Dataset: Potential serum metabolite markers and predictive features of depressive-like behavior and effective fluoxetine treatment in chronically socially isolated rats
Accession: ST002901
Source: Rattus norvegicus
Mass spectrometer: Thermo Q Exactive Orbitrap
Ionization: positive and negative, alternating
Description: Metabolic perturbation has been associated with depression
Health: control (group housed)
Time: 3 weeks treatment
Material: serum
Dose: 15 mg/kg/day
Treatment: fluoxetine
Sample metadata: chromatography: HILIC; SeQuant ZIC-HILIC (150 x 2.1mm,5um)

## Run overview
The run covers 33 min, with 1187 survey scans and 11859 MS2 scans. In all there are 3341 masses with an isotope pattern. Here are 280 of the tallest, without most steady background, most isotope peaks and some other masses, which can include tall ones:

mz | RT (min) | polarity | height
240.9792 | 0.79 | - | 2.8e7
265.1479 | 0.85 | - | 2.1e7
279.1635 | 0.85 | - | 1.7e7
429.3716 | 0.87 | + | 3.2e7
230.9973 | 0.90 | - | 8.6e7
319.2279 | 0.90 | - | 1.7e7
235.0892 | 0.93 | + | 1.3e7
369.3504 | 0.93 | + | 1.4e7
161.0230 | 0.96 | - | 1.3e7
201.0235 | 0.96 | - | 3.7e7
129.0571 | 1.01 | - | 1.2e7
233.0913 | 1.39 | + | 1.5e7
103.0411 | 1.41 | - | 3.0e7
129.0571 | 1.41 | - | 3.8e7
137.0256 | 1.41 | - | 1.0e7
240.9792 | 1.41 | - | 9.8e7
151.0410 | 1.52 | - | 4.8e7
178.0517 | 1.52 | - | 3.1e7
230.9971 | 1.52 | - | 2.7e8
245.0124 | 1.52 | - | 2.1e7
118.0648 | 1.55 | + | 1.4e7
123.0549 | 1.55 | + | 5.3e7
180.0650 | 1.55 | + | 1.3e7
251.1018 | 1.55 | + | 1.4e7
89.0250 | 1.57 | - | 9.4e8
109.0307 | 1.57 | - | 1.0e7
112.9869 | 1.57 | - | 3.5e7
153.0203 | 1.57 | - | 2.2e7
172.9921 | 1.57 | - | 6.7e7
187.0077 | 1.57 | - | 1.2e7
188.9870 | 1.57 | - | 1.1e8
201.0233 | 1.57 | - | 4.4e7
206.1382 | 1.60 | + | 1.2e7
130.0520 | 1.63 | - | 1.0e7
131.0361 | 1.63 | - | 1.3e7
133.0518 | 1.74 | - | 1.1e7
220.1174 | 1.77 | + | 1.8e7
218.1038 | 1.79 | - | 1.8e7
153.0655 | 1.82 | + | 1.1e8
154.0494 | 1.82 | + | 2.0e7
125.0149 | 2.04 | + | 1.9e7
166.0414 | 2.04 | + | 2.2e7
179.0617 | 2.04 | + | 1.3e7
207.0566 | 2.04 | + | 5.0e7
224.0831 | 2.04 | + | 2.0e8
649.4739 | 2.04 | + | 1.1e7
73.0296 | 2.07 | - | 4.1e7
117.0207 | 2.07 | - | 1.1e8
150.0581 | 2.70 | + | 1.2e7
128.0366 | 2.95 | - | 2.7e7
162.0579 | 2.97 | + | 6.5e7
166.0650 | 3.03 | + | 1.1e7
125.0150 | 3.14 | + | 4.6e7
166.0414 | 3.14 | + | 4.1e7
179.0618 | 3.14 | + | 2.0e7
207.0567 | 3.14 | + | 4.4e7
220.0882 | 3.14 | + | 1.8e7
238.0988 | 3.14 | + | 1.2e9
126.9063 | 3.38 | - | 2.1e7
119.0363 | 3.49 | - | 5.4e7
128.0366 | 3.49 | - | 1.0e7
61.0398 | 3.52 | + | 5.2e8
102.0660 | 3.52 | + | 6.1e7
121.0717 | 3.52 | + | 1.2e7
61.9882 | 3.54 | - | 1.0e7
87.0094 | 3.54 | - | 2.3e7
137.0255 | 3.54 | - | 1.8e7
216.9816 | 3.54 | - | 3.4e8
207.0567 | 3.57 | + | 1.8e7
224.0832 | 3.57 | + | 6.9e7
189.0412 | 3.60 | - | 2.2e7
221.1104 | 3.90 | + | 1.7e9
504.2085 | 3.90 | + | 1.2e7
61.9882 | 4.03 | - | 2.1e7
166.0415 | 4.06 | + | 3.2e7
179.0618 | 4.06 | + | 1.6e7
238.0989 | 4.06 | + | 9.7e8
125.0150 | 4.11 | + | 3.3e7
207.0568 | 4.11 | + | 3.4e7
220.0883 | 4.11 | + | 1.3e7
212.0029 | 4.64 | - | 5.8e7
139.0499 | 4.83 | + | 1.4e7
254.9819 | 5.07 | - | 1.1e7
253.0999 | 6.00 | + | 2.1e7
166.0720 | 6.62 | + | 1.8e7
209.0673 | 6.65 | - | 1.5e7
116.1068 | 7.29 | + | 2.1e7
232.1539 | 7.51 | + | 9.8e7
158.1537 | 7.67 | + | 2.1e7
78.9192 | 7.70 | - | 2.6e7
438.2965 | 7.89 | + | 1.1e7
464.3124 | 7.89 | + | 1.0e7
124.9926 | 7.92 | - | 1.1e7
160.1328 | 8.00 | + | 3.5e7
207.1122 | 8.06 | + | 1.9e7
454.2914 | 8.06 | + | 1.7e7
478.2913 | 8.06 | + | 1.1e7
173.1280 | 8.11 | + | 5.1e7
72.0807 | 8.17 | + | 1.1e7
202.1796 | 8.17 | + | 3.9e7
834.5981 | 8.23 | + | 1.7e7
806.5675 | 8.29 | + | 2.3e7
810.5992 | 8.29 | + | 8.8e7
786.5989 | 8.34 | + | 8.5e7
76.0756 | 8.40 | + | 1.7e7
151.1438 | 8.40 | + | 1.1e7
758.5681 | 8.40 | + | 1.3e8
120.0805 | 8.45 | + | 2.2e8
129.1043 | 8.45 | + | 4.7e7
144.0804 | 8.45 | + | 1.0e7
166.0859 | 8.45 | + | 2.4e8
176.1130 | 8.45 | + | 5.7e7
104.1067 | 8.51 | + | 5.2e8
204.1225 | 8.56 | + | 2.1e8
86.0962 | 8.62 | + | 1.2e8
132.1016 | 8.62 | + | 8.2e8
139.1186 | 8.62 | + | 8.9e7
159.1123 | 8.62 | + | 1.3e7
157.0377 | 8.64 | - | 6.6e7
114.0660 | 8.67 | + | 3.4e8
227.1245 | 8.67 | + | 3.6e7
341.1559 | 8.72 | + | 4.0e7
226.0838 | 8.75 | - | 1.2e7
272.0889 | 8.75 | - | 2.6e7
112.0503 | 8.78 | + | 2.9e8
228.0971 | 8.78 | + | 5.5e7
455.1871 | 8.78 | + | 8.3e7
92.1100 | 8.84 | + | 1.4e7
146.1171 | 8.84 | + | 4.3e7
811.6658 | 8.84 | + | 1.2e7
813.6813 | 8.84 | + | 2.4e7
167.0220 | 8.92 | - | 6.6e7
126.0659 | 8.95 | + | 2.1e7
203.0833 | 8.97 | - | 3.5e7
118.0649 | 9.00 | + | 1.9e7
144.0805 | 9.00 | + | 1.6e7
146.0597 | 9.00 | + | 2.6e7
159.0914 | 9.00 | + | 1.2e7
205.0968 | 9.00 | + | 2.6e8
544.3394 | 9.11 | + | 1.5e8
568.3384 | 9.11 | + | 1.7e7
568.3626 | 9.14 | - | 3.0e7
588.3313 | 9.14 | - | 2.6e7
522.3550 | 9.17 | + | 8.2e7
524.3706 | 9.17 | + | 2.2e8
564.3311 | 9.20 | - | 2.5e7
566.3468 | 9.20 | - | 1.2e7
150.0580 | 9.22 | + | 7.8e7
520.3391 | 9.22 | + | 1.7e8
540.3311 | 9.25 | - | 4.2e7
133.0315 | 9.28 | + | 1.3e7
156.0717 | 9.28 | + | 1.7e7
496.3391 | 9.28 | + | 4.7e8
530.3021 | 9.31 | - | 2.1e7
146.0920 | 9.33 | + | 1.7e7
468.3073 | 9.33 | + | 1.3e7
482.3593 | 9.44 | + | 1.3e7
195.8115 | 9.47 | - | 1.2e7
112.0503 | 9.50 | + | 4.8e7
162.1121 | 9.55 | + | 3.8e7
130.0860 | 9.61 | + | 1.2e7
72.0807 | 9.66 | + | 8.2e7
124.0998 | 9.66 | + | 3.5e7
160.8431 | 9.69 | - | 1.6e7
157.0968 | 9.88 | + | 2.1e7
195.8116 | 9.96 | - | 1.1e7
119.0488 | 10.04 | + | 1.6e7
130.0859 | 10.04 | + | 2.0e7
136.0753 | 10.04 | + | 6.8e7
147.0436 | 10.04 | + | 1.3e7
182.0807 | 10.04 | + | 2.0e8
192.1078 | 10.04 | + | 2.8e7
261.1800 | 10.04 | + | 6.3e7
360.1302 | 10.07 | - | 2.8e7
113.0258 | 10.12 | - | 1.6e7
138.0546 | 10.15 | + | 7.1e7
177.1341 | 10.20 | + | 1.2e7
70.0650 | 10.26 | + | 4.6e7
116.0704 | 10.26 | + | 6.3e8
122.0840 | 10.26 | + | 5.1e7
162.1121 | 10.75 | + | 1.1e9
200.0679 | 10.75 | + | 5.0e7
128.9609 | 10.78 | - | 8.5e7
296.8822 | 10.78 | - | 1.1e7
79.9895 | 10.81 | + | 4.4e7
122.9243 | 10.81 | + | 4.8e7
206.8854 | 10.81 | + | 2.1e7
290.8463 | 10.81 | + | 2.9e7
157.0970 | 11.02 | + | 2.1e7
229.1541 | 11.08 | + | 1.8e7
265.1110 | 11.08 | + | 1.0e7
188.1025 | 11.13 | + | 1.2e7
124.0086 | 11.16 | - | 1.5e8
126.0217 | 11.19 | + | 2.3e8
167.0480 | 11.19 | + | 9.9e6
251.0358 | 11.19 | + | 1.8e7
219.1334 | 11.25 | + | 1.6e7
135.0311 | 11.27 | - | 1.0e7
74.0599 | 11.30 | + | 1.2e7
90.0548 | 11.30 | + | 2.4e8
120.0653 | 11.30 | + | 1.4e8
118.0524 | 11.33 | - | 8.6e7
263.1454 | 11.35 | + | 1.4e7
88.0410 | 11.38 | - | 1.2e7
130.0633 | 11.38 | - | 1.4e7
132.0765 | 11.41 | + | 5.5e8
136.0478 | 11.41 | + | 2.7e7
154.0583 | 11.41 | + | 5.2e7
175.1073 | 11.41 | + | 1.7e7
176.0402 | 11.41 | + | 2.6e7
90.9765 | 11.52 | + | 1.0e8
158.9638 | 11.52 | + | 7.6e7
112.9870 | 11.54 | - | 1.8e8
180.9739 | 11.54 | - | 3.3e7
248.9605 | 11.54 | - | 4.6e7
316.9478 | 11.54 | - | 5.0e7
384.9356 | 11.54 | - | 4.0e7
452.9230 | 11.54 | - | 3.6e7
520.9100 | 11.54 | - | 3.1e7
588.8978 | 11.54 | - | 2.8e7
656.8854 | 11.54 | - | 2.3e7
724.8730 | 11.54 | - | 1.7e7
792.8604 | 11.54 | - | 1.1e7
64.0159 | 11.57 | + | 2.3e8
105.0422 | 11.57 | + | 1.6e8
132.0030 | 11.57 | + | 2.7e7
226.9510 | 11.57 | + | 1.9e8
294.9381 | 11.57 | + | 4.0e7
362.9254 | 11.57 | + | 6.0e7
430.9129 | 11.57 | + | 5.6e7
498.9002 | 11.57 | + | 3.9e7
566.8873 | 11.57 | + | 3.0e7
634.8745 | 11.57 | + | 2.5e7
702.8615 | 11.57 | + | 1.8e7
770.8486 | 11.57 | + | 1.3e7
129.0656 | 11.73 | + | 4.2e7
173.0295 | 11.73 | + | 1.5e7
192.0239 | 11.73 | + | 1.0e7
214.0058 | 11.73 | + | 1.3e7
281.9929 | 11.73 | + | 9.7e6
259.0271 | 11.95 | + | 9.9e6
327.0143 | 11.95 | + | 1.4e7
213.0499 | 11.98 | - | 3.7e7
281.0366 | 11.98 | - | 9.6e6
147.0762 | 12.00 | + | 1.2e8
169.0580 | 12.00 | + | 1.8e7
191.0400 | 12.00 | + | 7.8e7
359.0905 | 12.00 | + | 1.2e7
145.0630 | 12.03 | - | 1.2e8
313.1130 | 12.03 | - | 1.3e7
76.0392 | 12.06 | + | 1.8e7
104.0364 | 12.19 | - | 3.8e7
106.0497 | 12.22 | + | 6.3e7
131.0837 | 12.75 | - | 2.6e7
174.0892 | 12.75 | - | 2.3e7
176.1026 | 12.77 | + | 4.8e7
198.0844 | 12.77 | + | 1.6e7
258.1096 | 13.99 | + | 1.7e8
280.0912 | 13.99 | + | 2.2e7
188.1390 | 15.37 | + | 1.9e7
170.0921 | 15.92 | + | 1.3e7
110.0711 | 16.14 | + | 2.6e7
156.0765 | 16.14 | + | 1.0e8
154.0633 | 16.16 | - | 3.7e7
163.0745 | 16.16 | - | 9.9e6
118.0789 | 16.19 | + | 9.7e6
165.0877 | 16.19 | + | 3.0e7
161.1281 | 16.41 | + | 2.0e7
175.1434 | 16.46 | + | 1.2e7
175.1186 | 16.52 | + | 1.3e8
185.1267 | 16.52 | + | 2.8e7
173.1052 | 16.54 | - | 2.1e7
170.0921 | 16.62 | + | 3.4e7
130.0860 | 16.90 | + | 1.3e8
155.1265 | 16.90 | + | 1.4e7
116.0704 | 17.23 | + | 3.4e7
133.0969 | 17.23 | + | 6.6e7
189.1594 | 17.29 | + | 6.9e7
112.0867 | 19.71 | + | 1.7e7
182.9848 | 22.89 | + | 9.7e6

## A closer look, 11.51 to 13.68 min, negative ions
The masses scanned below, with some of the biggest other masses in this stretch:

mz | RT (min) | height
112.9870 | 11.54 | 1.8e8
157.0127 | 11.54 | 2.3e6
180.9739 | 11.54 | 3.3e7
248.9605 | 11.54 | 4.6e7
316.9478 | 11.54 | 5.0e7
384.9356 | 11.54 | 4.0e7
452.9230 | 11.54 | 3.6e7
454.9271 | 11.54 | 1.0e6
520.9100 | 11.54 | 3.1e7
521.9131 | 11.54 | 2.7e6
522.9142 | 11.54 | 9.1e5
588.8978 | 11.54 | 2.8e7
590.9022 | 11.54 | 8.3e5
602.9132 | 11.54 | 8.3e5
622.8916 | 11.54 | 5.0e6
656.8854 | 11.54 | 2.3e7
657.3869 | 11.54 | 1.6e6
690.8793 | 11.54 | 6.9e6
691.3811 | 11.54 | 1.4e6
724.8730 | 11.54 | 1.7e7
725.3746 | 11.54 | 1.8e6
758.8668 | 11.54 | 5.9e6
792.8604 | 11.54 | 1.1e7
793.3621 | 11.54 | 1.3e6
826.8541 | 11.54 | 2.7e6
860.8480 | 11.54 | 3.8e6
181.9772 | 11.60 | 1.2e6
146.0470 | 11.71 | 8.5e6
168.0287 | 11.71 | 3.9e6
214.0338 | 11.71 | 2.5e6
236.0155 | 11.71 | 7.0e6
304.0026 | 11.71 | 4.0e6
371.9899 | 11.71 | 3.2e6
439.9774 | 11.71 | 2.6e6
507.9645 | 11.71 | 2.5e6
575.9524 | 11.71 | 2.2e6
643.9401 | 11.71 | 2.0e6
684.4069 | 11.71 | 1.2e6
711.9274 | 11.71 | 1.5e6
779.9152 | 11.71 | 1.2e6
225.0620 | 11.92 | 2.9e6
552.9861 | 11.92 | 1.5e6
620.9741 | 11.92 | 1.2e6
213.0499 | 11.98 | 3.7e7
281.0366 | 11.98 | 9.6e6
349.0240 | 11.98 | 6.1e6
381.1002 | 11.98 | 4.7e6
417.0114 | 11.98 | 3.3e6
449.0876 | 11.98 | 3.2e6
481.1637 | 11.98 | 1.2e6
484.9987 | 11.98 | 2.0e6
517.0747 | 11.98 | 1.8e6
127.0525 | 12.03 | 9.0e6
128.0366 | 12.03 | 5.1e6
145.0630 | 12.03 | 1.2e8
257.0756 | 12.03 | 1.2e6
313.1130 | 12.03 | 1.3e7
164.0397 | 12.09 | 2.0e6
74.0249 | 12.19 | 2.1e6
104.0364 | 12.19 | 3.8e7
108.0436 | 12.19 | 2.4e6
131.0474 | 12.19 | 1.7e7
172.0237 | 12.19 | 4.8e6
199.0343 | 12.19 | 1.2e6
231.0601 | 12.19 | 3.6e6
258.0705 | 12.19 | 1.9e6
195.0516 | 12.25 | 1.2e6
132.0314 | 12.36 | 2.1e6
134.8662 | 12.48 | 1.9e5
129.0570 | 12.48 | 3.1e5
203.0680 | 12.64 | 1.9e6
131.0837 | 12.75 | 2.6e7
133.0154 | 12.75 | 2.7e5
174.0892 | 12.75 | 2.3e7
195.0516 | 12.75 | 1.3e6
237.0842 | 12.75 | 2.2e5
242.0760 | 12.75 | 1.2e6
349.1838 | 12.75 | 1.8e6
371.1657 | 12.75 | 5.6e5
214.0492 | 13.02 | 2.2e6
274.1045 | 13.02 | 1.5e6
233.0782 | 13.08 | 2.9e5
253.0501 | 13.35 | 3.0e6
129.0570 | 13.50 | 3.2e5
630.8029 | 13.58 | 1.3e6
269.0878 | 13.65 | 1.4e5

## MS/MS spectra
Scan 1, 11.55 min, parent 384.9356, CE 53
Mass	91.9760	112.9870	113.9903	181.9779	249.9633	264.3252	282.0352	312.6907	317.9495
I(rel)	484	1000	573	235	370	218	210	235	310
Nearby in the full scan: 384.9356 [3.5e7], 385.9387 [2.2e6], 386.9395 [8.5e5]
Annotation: Reads as inorganic or metal-containing ion.

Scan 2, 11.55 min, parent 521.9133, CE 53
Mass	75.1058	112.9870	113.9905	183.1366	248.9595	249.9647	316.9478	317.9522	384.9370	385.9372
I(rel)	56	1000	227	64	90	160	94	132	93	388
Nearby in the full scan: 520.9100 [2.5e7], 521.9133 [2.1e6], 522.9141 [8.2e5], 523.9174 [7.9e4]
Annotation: Reads as inorganic or metal-containing ion.

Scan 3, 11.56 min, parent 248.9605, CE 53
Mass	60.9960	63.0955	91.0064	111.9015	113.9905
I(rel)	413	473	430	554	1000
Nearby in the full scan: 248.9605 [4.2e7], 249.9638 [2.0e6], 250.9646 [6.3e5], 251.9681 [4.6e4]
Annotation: Reads as inorganic or metal-containing ion. This scan alone may not settle the call.

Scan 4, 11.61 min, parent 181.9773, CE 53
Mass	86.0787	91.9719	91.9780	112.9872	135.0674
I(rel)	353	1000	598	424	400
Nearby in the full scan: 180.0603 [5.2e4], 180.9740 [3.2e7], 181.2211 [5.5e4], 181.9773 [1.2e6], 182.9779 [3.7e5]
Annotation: Reads as inorganic or metal-containing ion.

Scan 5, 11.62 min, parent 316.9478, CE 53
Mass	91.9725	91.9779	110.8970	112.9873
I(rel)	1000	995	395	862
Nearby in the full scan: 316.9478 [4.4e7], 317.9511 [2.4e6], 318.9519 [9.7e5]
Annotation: Reads as inorganic or metal-containing ion.

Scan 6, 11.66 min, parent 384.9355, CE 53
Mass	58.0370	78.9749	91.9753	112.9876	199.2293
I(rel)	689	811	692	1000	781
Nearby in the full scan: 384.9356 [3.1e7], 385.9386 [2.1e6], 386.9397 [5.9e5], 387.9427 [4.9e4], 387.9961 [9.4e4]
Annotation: Reads as inorganic or metal-containing ion.

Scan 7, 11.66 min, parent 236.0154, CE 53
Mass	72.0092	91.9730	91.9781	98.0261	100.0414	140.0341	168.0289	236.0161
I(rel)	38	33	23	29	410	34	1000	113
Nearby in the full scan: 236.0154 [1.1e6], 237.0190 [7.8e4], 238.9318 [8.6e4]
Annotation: Probably not a sample metabolite as such: salt cluster ion, C6H8NO6Na2-.

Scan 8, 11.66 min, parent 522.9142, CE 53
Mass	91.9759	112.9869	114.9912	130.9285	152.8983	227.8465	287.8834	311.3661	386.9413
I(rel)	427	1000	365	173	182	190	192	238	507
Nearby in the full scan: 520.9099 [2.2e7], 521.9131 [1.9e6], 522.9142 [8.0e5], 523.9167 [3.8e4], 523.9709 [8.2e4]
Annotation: Reads as inorganic or metal-containing ion.

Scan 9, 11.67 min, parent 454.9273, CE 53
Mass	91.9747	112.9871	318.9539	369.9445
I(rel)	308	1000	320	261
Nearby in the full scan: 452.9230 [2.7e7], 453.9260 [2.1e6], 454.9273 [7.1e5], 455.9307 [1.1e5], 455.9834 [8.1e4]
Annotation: Reads as inorganic or metal-containing ion.

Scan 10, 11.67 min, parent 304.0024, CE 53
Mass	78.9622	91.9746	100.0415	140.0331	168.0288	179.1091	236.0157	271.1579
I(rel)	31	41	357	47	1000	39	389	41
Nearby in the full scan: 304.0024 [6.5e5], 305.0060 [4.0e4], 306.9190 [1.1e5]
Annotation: Probably not a sample metabolite as such: salt cluster ion, C7H9NO8Na3-.

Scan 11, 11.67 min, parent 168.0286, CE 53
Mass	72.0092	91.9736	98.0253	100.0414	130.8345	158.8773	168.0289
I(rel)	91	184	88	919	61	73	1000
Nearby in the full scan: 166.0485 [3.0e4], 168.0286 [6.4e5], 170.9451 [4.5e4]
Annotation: Unknown.

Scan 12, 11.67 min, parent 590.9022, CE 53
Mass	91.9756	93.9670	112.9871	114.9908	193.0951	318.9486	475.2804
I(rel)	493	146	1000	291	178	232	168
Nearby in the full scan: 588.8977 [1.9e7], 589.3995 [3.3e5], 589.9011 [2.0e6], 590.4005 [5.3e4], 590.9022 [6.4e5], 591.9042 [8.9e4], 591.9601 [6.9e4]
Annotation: Reads as inorganic or metal-containing ion.

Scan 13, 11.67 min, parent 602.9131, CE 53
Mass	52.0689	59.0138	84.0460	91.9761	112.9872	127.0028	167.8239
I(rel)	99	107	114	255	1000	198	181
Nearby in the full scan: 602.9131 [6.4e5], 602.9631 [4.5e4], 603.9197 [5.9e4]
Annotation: Reads as inorganic or metal-containing ion.

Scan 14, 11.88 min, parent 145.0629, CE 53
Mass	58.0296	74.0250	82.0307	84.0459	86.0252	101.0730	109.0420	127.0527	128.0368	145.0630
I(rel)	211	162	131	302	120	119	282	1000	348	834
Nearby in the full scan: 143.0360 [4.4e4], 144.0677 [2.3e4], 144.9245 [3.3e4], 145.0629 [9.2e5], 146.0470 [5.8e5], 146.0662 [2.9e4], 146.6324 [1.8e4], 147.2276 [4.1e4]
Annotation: Likely formula C5H10N2O3 ([M-H]-, ion C5H9N2O3-).

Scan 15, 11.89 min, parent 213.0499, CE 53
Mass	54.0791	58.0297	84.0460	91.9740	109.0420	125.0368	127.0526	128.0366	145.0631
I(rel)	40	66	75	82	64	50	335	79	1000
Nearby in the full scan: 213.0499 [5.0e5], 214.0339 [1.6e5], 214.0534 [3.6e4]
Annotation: Not annotated.

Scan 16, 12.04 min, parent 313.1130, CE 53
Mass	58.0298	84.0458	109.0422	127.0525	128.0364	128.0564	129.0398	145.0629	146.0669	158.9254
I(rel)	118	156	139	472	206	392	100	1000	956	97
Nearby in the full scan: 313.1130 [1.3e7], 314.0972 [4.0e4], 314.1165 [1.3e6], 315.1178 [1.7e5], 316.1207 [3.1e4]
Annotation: Tentative composition C10H18N4NaO6-. This ion alone may not settle the call.
Peak formulas, by exact mass: 58.0298 C2H4NO-; 84.0458 C4H6NO-; 128.0364 C5H6NO3- loss of C5H12N3NaO3; 145.0629 C5H9N2O3- loss of C5H9N2NaO3

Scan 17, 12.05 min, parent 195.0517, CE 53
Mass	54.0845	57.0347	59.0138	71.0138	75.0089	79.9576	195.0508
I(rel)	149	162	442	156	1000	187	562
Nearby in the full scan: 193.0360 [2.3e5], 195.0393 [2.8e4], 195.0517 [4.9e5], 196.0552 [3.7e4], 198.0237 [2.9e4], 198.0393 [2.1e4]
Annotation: Composition C6H11O7-; not identified further.
Peak formulas, by exact mass: 57.0347 C3H5O- loss of C3H6O6; 59.0138 C2H3O2- loss of C4H8O5; 71.0138 C3H3O2- loss of C3H8O5; 75.0089 C2H3O3- loss of C4H8O4; 195.0508 C6H11O7- precursor

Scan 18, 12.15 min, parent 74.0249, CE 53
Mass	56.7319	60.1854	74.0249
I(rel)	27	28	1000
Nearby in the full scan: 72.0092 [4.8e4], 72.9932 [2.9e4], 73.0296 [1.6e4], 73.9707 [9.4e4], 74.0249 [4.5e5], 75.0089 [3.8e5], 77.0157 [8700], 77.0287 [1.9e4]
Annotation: Tentative composition C2H4NO2-. May be an in-source fragment.

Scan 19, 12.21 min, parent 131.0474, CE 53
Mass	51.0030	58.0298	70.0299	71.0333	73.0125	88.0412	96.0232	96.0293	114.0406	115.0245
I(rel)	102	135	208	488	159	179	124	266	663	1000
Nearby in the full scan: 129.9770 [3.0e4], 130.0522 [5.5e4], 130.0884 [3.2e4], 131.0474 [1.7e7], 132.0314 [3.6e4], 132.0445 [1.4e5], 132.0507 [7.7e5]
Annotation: Neutral losses: HNCO to 88.0412.

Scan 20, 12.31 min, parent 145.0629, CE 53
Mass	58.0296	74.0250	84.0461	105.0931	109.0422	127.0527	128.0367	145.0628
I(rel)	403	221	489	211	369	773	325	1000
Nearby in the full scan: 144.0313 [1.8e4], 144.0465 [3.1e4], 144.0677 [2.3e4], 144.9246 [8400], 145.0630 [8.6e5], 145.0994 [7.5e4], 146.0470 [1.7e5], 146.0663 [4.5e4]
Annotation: Likely formula C5H10N2O3 ([M-H]-, ion C5H9N2O3-).
Peak formulas, by exact mass: 58.0296 C2H4NO- loss of C3H5NO2; 74.0250 C2H4NO2- loss of C3H5NO; 84.0461 C4H6NO- loss of CH3NO2; 127.0527 C5H7N2O2- loss of H2O; 128.0367 C5H6NO3- loss of NH3; 145.0628 C5H9N2O3- precursor
Candidates for C5H10N2O3 [M-H]-, with the chance of each: Glutamine, NC(=O)CCC(N)C(=O)O (0.15); Ala-gly, CC(N)C(=O)NCC(=O)O (0.05); not listed (0.80)

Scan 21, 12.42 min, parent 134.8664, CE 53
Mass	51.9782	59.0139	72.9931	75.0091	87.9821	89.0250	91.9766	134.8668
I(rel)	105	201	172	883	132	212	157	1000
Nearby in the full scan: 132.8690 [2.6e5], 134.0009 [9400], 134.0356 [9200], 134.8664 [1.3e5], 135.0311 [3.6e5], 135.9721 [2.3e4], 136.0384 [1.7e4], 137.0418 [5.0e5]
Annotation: Unknown. The spectrum may be mixed.

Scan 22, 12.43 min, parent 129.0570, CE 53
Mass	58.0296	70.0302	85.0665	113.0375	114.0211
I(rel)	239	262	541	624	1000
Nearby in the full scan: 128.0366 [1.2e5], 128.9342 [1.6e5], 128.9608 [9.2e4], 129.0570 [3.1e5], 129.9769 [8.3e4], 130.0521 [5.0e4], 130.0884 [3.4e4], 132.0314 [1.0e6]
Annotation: Not annotated.

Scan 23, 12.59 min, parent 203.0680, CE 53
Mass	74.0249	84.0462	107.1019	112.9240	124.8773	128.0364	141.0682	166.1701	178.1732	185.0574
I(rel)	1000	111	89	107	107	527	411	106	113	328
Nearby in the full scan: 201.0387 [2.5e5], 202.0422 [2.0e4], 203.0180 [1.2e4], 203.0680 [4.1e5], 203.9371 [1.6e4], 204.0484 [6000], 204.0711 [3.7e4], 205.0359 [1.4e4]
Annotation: Composition C7H11N2O5-; not identified further. Likely class: Carboxylic acids and derivatives.
Peak formulas, by exact mass: 74.0249 C2H4NO2- loss of C5H7NO3; 84.0462 C4H6NO- loss of C3H5NO4; 128.0364 C5H6NO3- loss of C2H5NO2; 141.0682 C6H9N2O2- loss of CH2O3; 185.0574 C7H9N2O4- loss of H2O

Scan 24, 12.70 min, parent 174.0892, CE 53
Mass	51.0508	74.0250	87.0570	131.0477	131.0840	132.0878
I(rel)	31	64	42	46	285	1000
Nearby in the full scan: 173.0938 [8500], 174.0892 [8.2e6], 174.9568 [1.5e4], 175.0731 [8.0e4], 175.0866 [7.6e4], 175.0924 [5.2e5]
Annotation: Neutral losses: HNCO to 131.0840.

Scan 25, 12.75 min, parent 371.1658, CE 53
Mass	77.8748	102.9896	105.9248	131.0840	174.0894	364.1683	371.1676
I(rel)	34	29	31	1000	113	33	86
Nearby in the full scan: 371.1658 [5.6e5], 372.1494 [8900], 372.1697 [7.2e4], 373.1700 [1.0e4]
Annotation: Composition C12H24N6NaO6-; not identified further. This ion alone may not settle the call.
Peak formulas, by exact mass: 174.0894 C6H12N3O3- loss of C6H12N3NaO3; 371.1676 C12H24N6NaO6- precursor

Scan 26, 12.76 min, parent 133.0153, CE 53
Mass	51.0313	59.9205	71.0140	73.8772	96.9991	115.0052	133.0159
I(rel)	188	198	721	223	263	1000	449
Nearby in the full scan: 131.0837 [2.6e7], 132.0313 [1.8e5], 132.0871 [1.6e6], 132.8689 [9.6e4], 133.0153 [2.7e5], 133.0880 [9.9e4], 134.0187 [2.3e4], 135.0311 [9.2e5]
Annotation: Neutral losses: H2O to 115.0052.

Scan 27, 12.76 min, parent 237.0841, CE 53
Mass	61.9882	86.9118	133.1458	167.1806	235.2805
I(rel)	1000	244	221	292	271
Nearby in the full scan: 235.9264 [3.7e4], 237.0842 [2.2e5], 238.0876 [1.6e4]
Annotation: No annotation.

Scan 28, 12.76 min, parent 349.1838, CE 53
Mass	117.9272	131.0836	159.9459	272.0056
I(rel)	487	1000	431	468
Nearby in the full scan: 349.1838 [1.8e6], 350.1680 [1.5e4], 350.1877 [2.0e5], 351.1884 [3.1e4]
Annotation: Composition C12H25N6O6-; not identified further. This scan alone may not settle the call. Much of the strong signal is not assigned to this ion.

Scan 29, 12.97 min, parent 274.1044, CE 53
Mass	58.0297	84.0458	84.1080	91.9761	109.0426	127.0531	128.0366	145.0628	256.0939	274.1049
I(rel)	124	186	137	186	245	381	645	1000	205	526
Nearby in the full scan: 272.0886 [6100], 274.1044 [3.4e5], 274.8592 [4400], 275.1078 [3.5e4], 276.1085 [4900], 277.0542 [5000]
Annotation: Composition C10H16N3O6-; not identified further. Likely class: Carboxylic acids and derivatives.
Peak formulas, by exact mass: 58.0297 C2H4NO-; 84.0458 C4H6NO- loss of C6H10N2O5; 128.0366 C5H6NO3- loss of C5H10N2O3; 145.0628 C5H9N2O3- loss of C5H7NO3; 256.0939 C10H14N3O5- loss of H2O; 274.1049 C10H16N3O6- precursor

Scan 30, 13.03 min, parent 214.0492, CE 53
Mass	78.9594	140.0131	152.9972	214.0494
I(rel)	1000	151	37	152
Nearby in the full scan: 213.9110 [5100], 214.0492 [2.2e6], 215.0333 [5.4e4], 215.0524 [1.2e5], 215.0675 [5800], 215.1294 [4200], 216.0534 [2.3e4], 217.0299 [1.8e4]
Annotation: Composition C5H13NO6P-; not identified further. Likely class: Glycerophospholipids.
Peak formulas, by exact mass: 78.9594 O3P- loss of C5H13NO3; 140.0131 C2H7NO4P- loss of C3H6O2; 214.0494 C5H13NO6P- precursor

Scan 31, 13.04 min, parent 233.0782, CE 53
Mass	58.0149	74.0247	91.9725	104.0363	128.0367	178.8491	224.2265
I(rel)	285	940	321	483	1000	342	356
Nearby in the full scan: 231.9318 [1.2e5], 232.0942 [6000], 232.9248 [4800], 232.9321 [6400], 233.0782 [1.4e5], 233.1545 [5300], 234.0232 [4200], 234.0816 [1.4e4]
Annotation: Tentative composition C8H13N2O6-.
Peak formulas, by exact mass: 74.0247 C2H4NO2- loss of C6H9NO4; 104.0363 C3H6NO3- loss of C5H7NO3; 128.0367 C5H6NO3- loss of C3H7NO3

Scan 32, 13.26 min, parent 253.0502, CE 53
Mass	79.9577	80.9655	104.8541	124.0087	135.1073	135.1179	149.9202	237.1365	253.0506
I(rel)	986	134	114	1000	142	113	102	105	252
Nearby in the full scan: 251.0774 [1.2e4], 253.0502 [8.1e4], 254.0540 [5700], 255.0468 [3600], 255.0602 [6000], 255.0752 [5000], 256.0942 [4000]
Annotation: Probably not a sample metabolite as such: calcium adduct ion, CaC9H13N2O4-.

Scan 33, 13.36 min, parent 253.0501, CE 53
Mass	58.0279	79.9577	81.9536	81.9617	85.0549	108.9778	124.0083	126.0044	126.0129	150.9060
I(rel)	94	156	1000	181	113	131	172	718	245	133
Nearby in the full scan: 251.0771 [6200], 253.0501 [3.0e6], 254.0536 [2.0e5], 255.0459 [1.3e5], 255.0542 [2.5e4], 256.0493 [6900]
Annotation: Tentative composition C7H13N2O6S-. This scan alone may not settle the call. Much of the strong signal is not assigned to this ion.

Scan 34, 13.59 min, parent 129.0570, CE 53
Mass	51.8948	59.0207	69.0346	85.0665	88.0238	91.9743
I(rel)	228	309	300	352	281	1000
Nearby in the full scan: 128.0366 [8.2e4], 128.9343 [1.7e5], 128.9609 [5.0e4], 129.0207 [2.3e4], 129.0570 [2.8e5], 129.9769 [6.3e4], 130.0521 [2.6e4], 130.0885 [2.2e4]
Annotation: No confident match or formula.

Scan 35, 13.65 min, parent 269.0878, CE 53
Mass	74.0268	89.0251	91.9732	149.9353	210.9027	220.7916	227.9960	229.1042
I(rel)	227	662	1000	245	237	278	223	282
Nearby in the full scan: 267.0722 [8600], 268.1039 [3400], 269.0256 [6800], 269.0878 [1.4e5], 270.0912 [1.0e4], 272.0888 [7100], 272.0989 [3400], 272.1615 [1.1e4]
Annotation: Neutral losses: C6H12O6 to 89.0251. Ranked ion formulas (unconfirmed): C10H21O4S2- 0.09.

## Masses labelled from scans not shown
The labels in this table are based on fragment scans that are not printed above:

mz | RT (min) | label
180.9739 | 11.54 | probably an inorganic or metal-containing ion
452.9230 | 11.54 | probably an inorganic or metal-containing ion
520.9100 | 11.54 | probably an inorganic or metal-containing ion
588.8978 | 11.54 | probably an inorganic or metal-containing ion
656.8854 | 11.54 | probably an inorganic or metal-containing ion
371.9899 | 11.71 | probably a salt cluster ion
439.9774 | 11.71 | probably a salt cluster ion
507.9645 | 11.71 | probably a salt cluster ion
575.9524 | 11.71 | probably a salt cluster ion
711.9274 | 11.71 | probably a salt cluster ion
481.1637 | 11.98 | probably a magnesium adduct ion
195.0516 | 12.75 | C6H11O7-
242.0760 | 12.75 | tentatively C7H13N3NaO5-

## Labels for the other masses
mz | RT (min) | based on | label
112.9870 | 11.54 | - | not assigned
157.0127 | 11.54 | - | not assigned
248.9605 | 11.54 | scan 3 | probably an inorganic or metal-containing ion
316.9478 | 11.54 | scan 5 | probably an inorganic or metal-containing ion
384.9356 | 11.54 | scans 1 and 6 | probably an inorganic or metal-containing ion
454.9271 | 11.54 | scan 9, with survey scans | probably an isotope peak of 452.9230
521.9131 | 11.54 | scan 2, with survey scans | probably an isotope peak of 520.9100
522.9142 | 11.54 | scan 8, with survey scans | probably an isotope peak of 520.9100
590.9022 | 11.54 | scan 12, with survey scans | probably an isotope peak of 588.8978
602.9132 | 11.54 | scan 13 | probably an inorganic or metal-containing ion
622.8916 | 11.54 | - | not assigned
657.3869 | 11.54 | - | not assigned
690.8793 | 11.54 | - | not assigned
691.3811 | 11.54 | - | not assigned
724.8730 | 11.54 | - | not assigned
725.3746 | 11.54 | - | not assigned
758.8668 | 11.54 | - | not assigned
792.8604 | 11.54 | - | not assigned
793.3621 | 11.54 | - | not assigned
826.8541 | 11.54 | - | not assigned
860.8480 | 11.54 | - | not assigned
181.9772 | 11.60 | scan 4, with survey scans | probably an isotope peak of 180.9739
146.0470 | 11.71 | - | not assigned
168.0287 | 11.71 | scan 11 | not assigned
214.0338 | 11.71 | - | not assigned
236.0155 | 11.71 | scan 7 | probably a salt cluster ion
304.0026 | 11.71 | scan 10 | probably a salt cluster ion
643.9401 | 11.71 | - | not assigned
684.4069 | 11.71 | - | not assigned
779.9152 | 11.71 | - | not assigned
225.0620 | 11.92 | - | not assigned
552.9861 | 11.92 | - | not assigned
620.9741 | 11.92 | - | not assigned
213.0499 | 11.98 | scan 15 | not assigned
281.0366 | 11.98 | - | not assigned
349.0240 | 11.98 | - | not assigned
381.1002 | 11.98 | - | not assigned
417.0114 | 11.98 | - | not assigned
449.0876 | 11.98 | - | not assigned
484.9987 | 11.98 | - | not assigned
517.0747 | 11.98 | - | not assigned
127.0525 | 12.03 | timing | probably an in-source fragment of the molecule that gives 313.1130 (tentatively C10H18N4NaO6-)
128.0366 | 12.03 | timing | probably an in-source fragment of the molecule that gives 313.1130 (tentatively C10H18N4NaO6-)
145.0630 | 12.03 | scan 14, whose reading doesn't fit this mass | not assigned
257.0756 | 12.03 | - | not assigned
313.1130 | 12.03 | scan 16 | tentatively C10H18N4NaO6-
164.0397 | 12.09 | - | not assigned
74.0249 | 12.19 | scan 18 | tentatively C2H4NO2-
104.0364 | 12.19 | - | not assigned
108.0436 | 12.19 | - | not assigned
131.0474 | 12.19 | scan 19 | not assigned
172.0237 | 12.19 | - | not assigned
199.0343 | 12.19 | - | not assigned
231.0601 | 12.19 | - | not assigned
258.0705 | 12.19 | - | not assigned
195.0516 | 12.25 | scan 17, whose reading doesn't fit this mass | not assigned
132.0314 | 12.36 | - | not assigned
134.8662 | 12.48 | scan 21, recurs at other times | not assigned (perhaps background, or a peak's tail)
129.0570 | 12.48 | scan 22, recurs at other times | not assigned (perhaps background, or a peak's tail)
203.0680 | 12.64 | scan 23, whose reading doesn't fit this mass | not assigned
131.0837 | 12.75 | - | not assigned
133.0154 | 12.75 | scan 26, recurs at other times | not assigned (perhaps background, or a peak's tail)
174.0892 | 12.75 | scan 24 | not assigned
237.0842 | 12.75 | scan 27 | not assigned
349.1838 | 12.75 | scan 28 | probably C12H25N6O6- (the spectrum may be mixed)
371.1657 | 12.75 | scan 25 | probably C12H24N6NaO6-
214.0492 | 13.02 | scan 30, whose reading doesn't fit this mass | not assigned
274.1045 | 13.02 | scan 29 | C10H16N3O6-
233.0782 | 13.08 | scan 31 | tentatively C8H13N2O6-
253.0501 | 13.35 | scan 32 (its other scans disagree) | probably a calcium adduct ion
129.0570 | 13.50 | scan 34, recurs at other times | not assigned (perhaps background, or a peak's tail)
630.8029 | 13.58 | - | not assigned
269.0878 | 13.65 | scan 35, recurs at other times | not assigned (perhaps background, or a peak's tail)